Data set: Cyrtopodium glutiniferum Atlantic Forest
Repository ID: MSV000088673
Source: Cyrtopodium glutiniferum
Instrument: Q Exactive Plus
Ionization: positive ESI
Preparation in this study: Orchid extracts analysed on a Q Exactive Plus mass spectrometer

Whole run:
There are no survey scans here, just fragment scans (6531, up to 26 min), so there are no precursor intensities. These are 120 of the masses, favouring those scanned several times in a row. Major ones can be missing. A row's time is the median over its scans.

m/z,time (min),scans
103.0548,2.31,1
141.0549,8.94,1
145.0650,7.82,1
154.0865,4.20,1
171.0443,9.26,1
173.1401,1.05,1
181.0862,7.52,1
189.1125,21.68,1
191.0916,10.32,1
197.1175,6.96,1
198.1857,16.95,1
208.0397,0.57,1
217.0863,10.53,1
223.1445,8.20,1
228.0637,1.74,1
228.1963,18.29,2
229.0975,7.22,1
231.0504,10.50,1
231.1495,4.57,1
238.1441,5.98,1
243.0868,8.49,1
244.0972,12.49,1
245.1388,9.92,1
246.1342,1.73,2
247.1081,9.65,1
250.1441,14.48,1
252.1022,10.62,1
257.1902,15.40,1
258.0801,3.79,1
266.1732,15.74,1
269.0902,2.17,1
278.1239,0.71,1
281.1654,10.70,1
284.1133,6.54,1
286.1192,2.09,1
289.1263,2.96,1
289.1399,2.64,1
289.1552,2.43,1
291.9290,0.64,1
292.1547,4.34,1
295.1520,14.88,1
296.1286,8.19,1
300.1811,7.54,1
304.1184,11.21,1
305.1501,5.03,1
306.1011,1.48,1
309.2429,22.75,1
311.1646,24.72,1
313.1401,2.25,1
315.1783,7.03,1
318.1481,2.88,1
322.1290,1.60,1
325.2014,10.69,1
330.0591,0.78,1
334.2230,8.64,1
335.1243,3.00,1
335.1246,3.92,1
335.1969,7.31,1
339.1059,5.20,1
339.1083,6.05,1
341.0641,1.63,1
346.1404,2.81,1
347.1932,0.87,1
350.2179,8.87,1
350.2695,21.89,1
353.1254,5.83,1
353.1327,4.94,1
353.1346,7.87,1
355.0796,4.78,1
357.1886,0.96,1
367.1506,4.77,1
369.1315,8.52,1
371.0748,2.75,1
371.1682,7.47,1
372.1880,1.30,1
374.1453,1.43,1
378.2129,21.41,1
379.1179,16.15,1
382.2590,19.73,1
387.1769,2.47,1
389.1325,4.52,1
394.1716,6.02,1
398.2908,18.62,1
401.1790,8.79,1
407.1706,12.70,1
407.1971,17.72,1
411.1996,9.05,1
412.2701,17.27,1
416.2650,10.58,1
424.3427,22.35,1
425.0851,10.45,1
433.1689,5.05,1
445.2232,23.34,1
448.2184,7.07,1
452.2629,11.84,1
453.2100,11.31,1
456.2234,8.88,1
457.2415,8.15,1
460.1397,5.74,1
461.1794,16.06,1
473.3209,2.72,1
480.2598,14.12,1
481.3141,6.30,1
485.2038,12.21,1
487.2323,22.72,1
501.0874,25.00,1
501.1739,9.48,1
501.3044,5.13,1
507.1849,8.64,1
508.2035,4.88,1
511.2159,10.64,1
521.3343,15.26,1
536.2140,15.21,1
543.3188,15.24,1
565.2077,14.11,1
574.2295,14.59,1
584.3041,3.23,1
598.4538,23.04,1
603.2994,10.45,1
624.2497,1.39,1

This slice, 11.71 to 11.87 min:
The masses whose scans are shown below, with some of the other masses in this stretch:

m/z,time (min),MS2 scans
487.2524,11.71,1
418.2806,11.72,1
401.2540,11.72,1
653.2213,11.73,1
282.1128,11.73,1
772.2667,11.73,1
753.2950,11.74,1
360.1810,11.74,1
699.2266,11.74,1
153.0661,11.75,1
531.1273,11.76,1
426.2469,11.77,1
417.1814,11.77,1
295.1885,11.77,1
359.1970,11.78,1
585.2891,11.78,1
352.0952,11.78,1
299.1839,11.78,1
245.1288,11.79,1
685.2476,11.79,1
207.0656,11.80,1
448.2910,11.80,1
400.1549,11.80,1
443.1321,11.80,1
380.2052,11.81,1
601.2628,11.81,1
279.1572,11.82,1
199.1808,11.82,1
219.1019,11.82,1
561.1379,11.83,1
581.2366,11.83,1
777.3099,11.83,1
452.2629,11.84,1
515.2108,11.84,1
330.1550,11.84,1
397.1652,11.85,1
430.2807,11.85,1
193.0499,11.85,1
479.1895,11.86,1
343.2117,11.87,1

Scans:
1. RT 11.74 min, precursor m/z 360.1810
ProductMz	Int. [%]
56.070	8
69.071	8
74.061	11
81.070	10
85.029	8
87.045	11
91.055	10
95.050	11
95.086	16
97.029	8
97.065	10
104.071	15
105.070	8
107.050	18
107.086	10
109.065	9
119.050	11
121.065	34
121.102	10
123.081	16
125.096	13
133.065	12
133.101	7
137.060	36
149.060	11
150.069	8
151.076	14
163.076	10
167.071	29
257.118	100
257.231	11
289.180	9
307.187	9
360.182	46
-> Composition C20H26NO5+; not identified further.
Annotated peaks: m/z 69.071 C5H9+; m/z 74.061 C3H8NO+; m/z 81.070 C6H9+; m/z 85.029 C4H5O2+; m/z 87.045 C4H7O2+; m/z 91.055 C7H7+; m/z 95.050 C6H7O+; m/z 95.086 C7H11+; m/z 97.029 C5H5O2+; m/z 97.065 C6H9O+; m/z 104.071 C4H10NO2+; m/z 105.070 C8H9+; m/z 107.050 C7H7O+; m/z 107.086 C8H11+; m/z 109.065 C7H9O+; m/z 119.050 C8H7O+; m/z 121.065 C8H9O+; m/z 121.102 C9H13+; m/z 123.081 C8H11O+; m/z 125.096 C8H13O+; m/z 133.065 C9H9O+; m/z 133.101 C10H13+; m/z 137.060 C8H9O2+; m/z 149.060 C9H9O2+; m/z 151.076 C9H11O2+; m/z 163.076 C10H11O2+; m/z 167.071 C9H11O3+; m/z 257.118 C16H17O3+; m/z 360.182 precursor

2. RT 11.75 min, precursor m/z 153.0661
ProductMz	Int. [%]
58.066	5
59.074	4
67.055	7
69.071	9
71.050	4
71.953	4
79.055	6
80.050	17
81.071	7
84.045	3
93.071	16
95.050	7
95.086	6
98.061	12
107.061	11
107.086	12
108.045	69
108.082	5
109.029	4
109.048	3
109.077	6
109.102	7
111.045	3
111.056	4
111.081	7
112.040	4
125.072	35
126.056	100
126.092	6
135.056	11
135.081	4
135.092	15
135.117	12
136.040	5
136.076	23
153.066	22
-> Composition C7H9N2O2+; not identified further.
Annotated peaks: m/z 67.055 C5H7+ (C2H2N2O2 lost); m/z 69.071 C5H9+ (C2N2O2 lost); m/z 79.055 C6H7+ (CH2N2O2 lost); m/z 80.050 C5H6N+ (C2H3NO2 lost); m/z 81.071 C6H9+ (CN2O2 lost); m/z 95.050 C6H7O+ (CH2N2O lost); m/z 98.061 C5H8NO+ (C2HNO lost); m/z 107.061 C6H7N2+ (CH2O2 lost); m/z 108.045 C6H6NO+ (CH3NO lost); m/z 109.029 C6H5O2+ (CH4N2 lost); m/z 109.077 C6H9N2+ (CO2 lost); m/z 125.072 C6H9N2O+ (CO lost); m/z 126.056 C6H8NO2+ (HCN lost); m/z 135.056 C7H7N2O+ (H2O lost); m/z 136.040 C7H6NO2+ (NH3 lost); m/z 153.066 precursor

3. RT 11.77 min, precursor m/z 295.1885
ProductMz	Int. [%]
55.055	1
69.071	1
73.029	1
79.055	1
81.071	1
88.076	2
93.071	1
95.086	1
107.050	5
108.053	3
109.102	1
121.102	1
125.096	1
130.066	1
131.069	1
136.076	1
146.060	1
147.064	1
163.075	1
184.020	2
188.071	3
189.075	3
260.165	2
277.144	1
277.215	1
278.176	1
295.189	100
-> By mass alone: 130.066 C9H8N+, 125.096 C8H13O+, 109.102 C8H13+, 95.086 C7H11+, 93.071 C7H9+, 88.076 C4H10NO+, 81.071 C6H9+, 79.055 C6H7+, 73.029 C3H5O2+, 69.071 C5H9+.

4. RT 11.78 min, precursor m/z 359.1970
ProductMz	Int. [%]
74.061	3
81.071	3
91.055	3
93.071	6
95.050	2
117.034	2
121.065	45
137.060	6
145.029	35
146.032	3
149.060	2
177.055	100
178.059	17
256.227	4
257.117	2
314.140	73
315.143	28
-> C20H27N2O4+; most likely C20H23NO4 as [M+NH4]+. No structure assigned. This scan alone may not settle the call.
Annotated peaks: m/z 93.071 C7H9+; m/z 121.065 C8H9O+; m/z 137.060 C8H9O2+; m/z 145.029 C9H5O2+; m/z 177.055 C10H9O3+; m/z 314.140 C18H20NO4+ (C2H7N lost)

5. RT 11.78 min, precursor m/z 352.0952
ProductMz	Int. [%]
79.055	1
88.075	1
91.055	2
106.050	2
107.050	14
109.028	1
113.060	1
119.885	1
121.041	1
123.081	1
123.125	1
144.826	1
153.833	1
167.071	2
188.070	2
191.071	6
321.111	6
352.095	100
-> Tentative composition C18H19KNO4+. This ion alone may not settle the call.
Annotated peaks: m/z 79.055 C6H7+; m/z 88.075 C4H10NO+; m/z 91.055 C7H7+; m/z 106.050 C3H8NO3+; m/z 107.050 C7H7O+; m/z 109.028 C6H5O2+; m/z 113.060 C6H9O2+; m/z 123.081 C8H11O+; m/z 167.071 C9H11O3+; m/z 191.071 C11H11O3+; m/z 352.095 precursor

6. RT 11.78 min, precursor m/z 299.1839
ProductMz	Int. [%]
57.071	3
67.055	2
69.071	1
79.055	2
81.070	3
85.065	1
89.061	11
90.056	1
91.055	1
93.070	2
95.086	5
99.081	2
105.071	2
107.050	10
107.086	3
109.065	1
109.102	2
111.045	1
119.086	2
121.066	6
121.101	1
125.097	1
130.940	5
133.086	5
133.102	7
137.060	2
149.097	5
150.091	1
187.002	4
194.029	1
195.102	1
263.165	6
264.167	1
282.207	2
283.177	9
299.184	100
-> By mass alone: 133.102 C10H13+, 133.086 C6H13O3+, 125.097 C8H13O+, 121.101 C9H13+, 119.086 C9H11+, 109.102 C8H13+, 107.086 C8H11+, 105.071 C8H9+, 99.081 C6H11O+, 95.086 C7H11+, 93.070 C7H9+, 91.055 C7H7+, 90.056 C3H8NO2+, 89.061 C4H9O2+, 85.065 C5H9O+, 81.070 C6H9+, 79.055 C6H7+, 69.071 C5H9+, 67.055 C5H7+.

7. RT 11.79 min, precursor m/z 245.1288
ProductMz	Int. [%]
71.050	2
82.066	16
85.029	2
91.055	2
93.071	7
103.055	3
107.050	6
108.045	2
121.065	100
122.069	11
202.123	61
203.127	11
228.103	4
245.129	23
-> Composition C14H17N2O2+; not identified further.
Structure candidates for C14H16N2O2 [M+H]+, most likely first: N-[2-(4-hydroxyphenyl)ethyl]-1-methylpyrrole-2-carboxamide, Cn1cccc1C(=O)NCCc1ccc(O)cc1: 0.05; 1-[2-(4-hydroxyphenyl)ethyl]-4H-pyridine-3-carboxamide, NC(=O)C1=CN(CCc2ccc(O)cc2)C=CC1: 0.05; something else: 0.90
Annotated peaks: m/z 82.066 C5H8N+; m/z 93.071 C7H9+; m/z 107.050 C7H7O+; m/z 121.065 C8H9O+; m/z 202.123 C13H16NO+ (HNCO lost); m/z 245.129 precursor

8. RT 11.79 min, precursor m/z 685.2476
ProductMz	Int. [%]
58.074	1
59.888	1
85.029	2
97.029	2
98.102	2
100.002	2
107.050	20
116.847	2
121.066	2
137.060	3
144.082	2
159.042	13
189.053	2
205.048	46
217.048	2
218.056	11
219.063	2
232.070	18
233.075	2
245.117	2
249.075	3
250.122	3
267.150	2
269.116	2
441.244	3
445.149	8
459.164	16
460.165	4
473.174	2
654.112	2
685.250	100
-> C33H42NaO14+; most likely C33H42O14 as [M+Na]+. No structure assigned.
Annotated peaks: m/z 85.029 C4H5O2+; m/z 97.029 C5H5O2+; m/z 107.050 C7H7O+; m/z 137.060 C8H9O2+; m/z 159.042 C8H8NaO2+; m/z 189.053 C9H10NaO3+; m/z 205.048 C9H10NaO4+; m/z 218.056 C10H11NaO4+•; m/z 249.075 C11H14NaO5+; m/z 269.116 C15H18NaO3+; m/z 441.244 C30H33O3+; m/z 445.149 C21H26NaO9+; m/z 459.164 C22H28NaO9+; m/z 685.250 precursor

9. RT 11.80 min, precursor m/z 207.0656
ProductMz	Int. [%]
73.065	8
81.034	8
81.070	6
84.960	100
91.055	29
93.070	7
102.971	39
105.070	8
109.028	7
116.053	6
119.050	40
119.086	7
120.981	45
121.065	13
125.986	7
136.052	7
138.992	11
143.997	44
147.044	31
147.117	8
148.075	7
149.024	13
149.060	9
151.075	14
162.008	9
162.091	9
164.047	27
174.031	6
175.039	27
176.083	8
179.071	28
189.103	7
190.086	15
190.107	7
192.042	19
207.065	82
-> Composition C11H11O4+; not identified further.

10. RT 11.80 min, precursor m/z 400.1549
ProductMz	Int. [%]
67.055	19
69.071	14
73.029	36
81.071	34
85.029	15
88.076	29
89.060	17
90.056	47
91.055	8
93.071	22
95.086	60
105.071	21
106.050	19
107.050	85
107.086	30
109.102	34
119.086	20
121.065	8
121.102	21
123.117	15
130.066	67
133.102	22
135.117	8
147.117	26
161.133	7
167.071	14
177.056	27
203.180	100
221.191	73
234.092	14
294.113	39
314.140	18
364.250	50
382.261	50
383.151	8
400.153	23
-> Composition C25H22NO4+; not identified further. This ion alone may not settle the call.
Annotated peaks: m/z 67.055 C5H7+; m/z 69.071 C5H9+; m/z 73.029 C3H5O2+; m/z 81.071 C6H9+; m/z 85.029 C4H5O2+; m/z 88.076 C4H10NO+; m/z 90.056 C3H8NO2+; m/z 91.055 C7H7+; m/z 93.071 C7H9+; m/z 95.086 C7H11+; m/z 105.071 C8H9+; m/z 106.050 C3H8NO3+; m/z 107.050 C7H7O+; m/z 107.086 C8H11+; m/z 109.102 C8H13+; m/z 119.086 C9H11+; m/z 121.065 C8H9O+; m/z 121.102 C9H13+; m/z 130.066 C9H8N+; m/z 133.102 C10H13+; m/z 147.117 C11H15+; m/z 167.071 C9H11O3+; m/z 177.056 C10H9O3+; m/z 234.092 C16H12NO+; m/z 400.153 precursor

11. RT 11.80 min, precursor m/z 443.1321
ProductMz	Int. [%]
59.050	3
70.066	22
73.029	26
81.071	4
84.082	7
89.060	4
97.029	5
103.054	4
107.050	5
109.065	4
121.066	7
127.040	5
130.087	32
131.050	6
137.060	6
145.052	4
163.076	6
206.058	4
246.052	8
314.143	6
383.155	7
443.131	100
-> By mass alone: 145.052 C7H5N4+, 130.087 C6H12NO2+, 121.066 C8H9O+, 109.065 C7H9O+, 107.050 C7H7O+, 103.054 C8H7+, 97.029 C5H5O2+, 89.060 C4H9O2+, 81.071 C6H9+, 59.050 C3H7O+.

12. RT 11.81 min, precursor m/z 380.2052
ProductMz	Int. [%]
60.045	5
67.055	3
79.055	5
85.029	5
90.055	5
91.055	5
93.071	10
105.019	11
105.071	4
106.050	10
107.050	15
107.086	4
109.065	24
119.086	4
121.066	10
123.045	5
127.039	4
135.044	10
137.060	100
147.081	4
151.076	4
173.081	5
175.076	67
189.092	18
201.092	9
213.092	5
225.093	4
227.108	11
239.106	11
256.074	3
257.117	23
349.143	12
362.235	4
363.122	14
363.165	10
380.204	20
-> C18H31NNaO6+; most likely C18H31NO6 as [M+Na]+. No structure assigned. This ion alone may not settle the call.
Annotated peaks: m/z 60.045 C2H6NO+; m/z 79.055 C6H7+; m/z 85.029 C4H5O2+; m/z 90.055 C3H8NO2+; m/z 91.055 C7H7+; m/z 93.071 C7H9+; m/z 105.019 C3H5O4+; m/z 105.071 C8H9+; m/z 106.050 C3H8NO3+; m/z 107.050 C7H7O+; m/z 109.065 C7H9O+; m/z 119.086 C9H11+; m/z 121.066 C8H9O+; m/z 123.045 C7H7O2+; m/z 127.039 C6H7O3+; m/z 135.044 C8H7O2+; m/z 137.060 C8H9O2+; m/z 151.076 C9H11O2+; m/z 173.081 C8H13O4+; m/z 175.076 C11H11O2+; m/z 189.092 C12H13O2+; m/z 201.092 C13H13O2+; m/z 227.108 C15H15O2+; m/z 380.204 precursor

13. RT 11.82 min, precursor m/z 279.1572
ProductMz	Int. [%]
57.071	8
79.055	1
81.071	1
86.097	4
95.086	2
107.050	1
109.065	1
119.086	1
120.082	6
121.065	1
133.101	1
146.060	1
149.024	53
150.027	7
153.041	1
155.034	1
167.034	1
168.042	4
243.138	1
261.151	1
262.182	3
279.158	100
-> By mass alone: 120.082 C8H10N+, 86.097 C5H12N+.

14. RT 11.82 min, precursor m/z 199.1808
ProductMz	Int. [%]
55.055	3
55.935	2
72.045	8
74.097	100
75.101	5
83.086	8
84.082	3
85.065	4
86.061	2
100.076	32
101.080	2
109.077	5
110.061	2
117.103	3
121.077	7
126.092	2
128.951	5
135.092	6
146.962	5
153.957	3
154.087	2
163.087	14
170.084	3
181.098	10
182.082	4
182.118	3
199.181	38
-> C11H23N2O+; most likely C11H22N2O as [M+H]+. No structure assigned.
Structure candidates for C11H22N2O [M+H]+, most likely first: 3-cyclohexyl-1,1-diethylurea, CCN(CC)C(=O)NC1CCCCC1: 0.17; 3-(cyclopentylmethyl)-1,1-diethylurea, CCN(CC)C(=O)NCC1CCCC1: 0.05; something else: 0.78
Annotated peaks: m/z 72.045 C3H6NO+; m/z 74.097 C4H12N+; m/z 83.086 C6H11+; m/z 100.076 C5H10NO+ (C6H13N lost); m/z 109.077 C6H9N2+; m/z 199.181 precursor

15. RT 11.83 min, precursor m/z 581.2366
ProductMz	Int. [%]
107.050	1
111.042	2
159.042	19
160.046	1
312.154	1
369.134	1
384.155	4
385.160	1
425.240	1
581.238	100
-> Tentatively COc1cc(CC(CO)C(CO)Cc2ccc(OC(CO)C(O)c3ccc(O)c(OC)c3)c(OC)c2)ccc1O (C30H38O10, [M+Na]+). Class: Dibenzylbutane lignans.
Structure candidates for C30H38O10 [M+Na]+, most likely first: COc1cc(CC(CO)C(CO)Cc2ccc(OC(CO)C(O)c3ccc(O)c(OC)c3)c(OC)c2)ccc1O: 0.52; something else: 0.48
Annotated peaks: m/z 111.042 C4H8NaO2+; m/z 159.042 C8H8NaO2+; m/z 384.155 C20H25NaO6+•; m/z 581.238 precursor

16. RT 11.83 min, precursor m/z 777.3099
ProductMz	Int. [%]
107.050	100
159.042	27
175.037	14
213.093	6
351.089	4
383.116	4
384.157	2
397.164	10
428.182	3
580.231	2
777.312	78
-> Tentative composition C40H50NaO14+.
Structure candidates for C40H50O14 [M+Na]+, most likely first: COc1cc(C(O)C(CO)Oc2ccc(CC(CO)C(CO)Cc3ccc(OC(CO)C(O)c4ccc(O)c(OC)c4)c(OC)c3)cc2OC)ccc1O: 0.06; COc1cc(CC(CO)C(CO)Cc2ccc(OC(CO)C(O)c3ccc(OC(CO)C(O)c4ccc(O)c(OC)c4)c(OC)c3)c(OC)c2)ccc1O (in silico): 0.05; COc1cc(CC(O)(CO)C(CO)Cc2ccc(O)c(OCOc3ccc(CC(CO)C(O)(CO)Cc4ccc(O)c(OC)c4)cc3OC)c2)ccc1O: 0.04; something else: 0.85
Annotated peaks: m/z 107.050 C7H7O+; m/z 159.042 C8H8NaO2+; m/z 175.037 C8H8NaO3+; m/z 213.093 C14H13O2+; m/z 383.116 C21H19O7+; m/z 397.164 C21H26NaO6+; m/z 777.312 precursor

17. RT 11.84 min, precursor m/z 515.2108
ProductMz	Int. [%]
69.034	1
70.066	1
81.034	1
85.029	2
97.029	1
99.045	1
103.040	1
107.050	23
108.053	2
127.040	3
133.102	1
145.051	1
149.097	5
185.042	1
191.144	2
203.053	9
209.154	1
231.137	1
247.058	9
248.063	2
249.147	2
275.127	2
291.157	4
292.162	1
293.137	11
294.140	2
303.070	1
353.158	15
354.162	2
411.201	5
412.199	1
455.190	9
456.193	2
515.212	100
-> C22H36NaO12+; most likely C22H36O12 as [M+Na]+. No structure assigned.
Annotated peaks: m/z 85.029 C4H5O2+; m/z 103.040 C4H7O3+; m/z 107.050 C7H7O+; m/z 127.040 C6H7O3+; m/z 149.097 C10H13O+; m/z 191.144 C13H19O+; m/z 203.053 C6H12NaO6+; m/z 209.154 C13H21O2+; m/z 247.058 C11H12NaO5+; m/z 249.147 C13H22NaO3+; m/z 275.127 C14H20NaO4+; m/z 291.157 C15H24NaO4+; m/z 293.137 C14H22NaO5+; m/z 353.158 C16H26NaO7+; m/z 411.201 C19H32NaO8+; m/z 455.190 C20H32NaO10+ (C2H4O2 lost); m/z 515.212 precursor

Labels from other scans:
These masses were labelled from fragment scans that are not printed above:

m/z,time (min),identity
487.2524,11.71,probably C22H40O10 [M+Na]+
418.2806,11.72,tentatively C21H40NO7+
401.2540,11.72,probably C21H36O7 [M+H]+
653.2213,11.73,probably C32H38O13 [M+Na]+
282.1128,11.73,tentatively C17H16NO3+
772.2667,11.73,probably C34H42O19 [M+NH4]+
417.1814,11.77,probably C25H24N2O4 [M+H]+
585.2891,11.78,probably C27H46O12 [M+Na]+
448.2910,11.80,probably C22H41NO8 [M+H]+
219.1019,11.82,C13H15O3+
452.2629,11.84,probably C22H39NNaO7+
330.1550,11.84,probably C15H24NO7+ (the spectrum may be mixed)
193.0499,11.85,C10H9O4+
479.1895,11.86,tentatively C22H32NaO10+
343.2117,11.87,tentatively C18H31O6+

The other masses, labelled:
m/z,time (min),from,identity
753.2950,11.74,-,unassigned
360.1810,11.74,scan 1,C20H26NO5+
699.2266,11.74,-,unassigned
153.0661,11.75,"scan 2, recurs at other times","C7H9N2O2+ (perhaps background, or a peak's tail)"
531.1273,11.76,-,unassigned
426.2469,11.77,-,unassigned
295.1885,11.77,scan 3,unassigned
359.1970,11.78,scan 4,probably C20H23NO4 [M+NH4]+
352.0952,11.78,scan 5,tentatively C18H19KNO4+
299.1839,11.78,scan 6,unassigned
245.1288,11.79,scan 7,C14H17N2O2+
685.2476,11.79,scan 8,probably C33H42O14 [M+Na]+
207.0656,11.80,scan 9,probably C11H11O4+
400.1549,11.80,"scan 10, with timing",probably [M+H-NH3]+ of the molecule that gives 417.1814 (C25H24N2O4)
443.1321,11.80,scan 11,unassigned
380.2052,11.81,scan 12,probably C18H31NO6 [M+Na]+
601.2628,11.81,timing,probably [M+K]+ of the molecule that gives 585.2891 (C27H46O12)
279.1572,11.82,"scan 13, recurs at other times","unassigned (perhaps background, or a peak's tail)"
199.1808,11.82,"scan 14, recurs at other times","probably C11H22N2O [M+H]+ (perhaps background, or a peak's tail)"
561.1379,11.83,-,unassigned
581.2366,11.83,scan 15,"tentatively COc1cc(CC(CO)C(CO)Cc2ccc(OC(CO)C(O)c3ccc(O)c(OC)c3)c(OC)c2)ccc1O, C30H38O10 [M+Na]+"
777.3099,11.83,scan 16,tentatively C40H50NaO14+
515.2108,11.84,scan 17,probably C22H36O12 [M+Na]+
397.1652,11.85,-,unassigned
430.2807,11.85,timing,probably [M+H-H2O]+ of the molecule that gives 448.2910 (C22H41NO8)

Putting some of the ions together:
- At 11.77 min, 2 masses probably come from one molecule, C25H24N2O4: 417.1814 [M+H]+ and 400.1549 [M+H-NH3]+.
- At 11.78 min, 2 masses probably come from one molecule, C27H46O12: 585.2891 [M+Na]+ and 601.2628 [M+K]+.
- At 11.80 min, 2 masses probably come from one molecule, C22H41NO8: 448.2910 [M+H]+ and 430.2807 [M+H-H2O]+.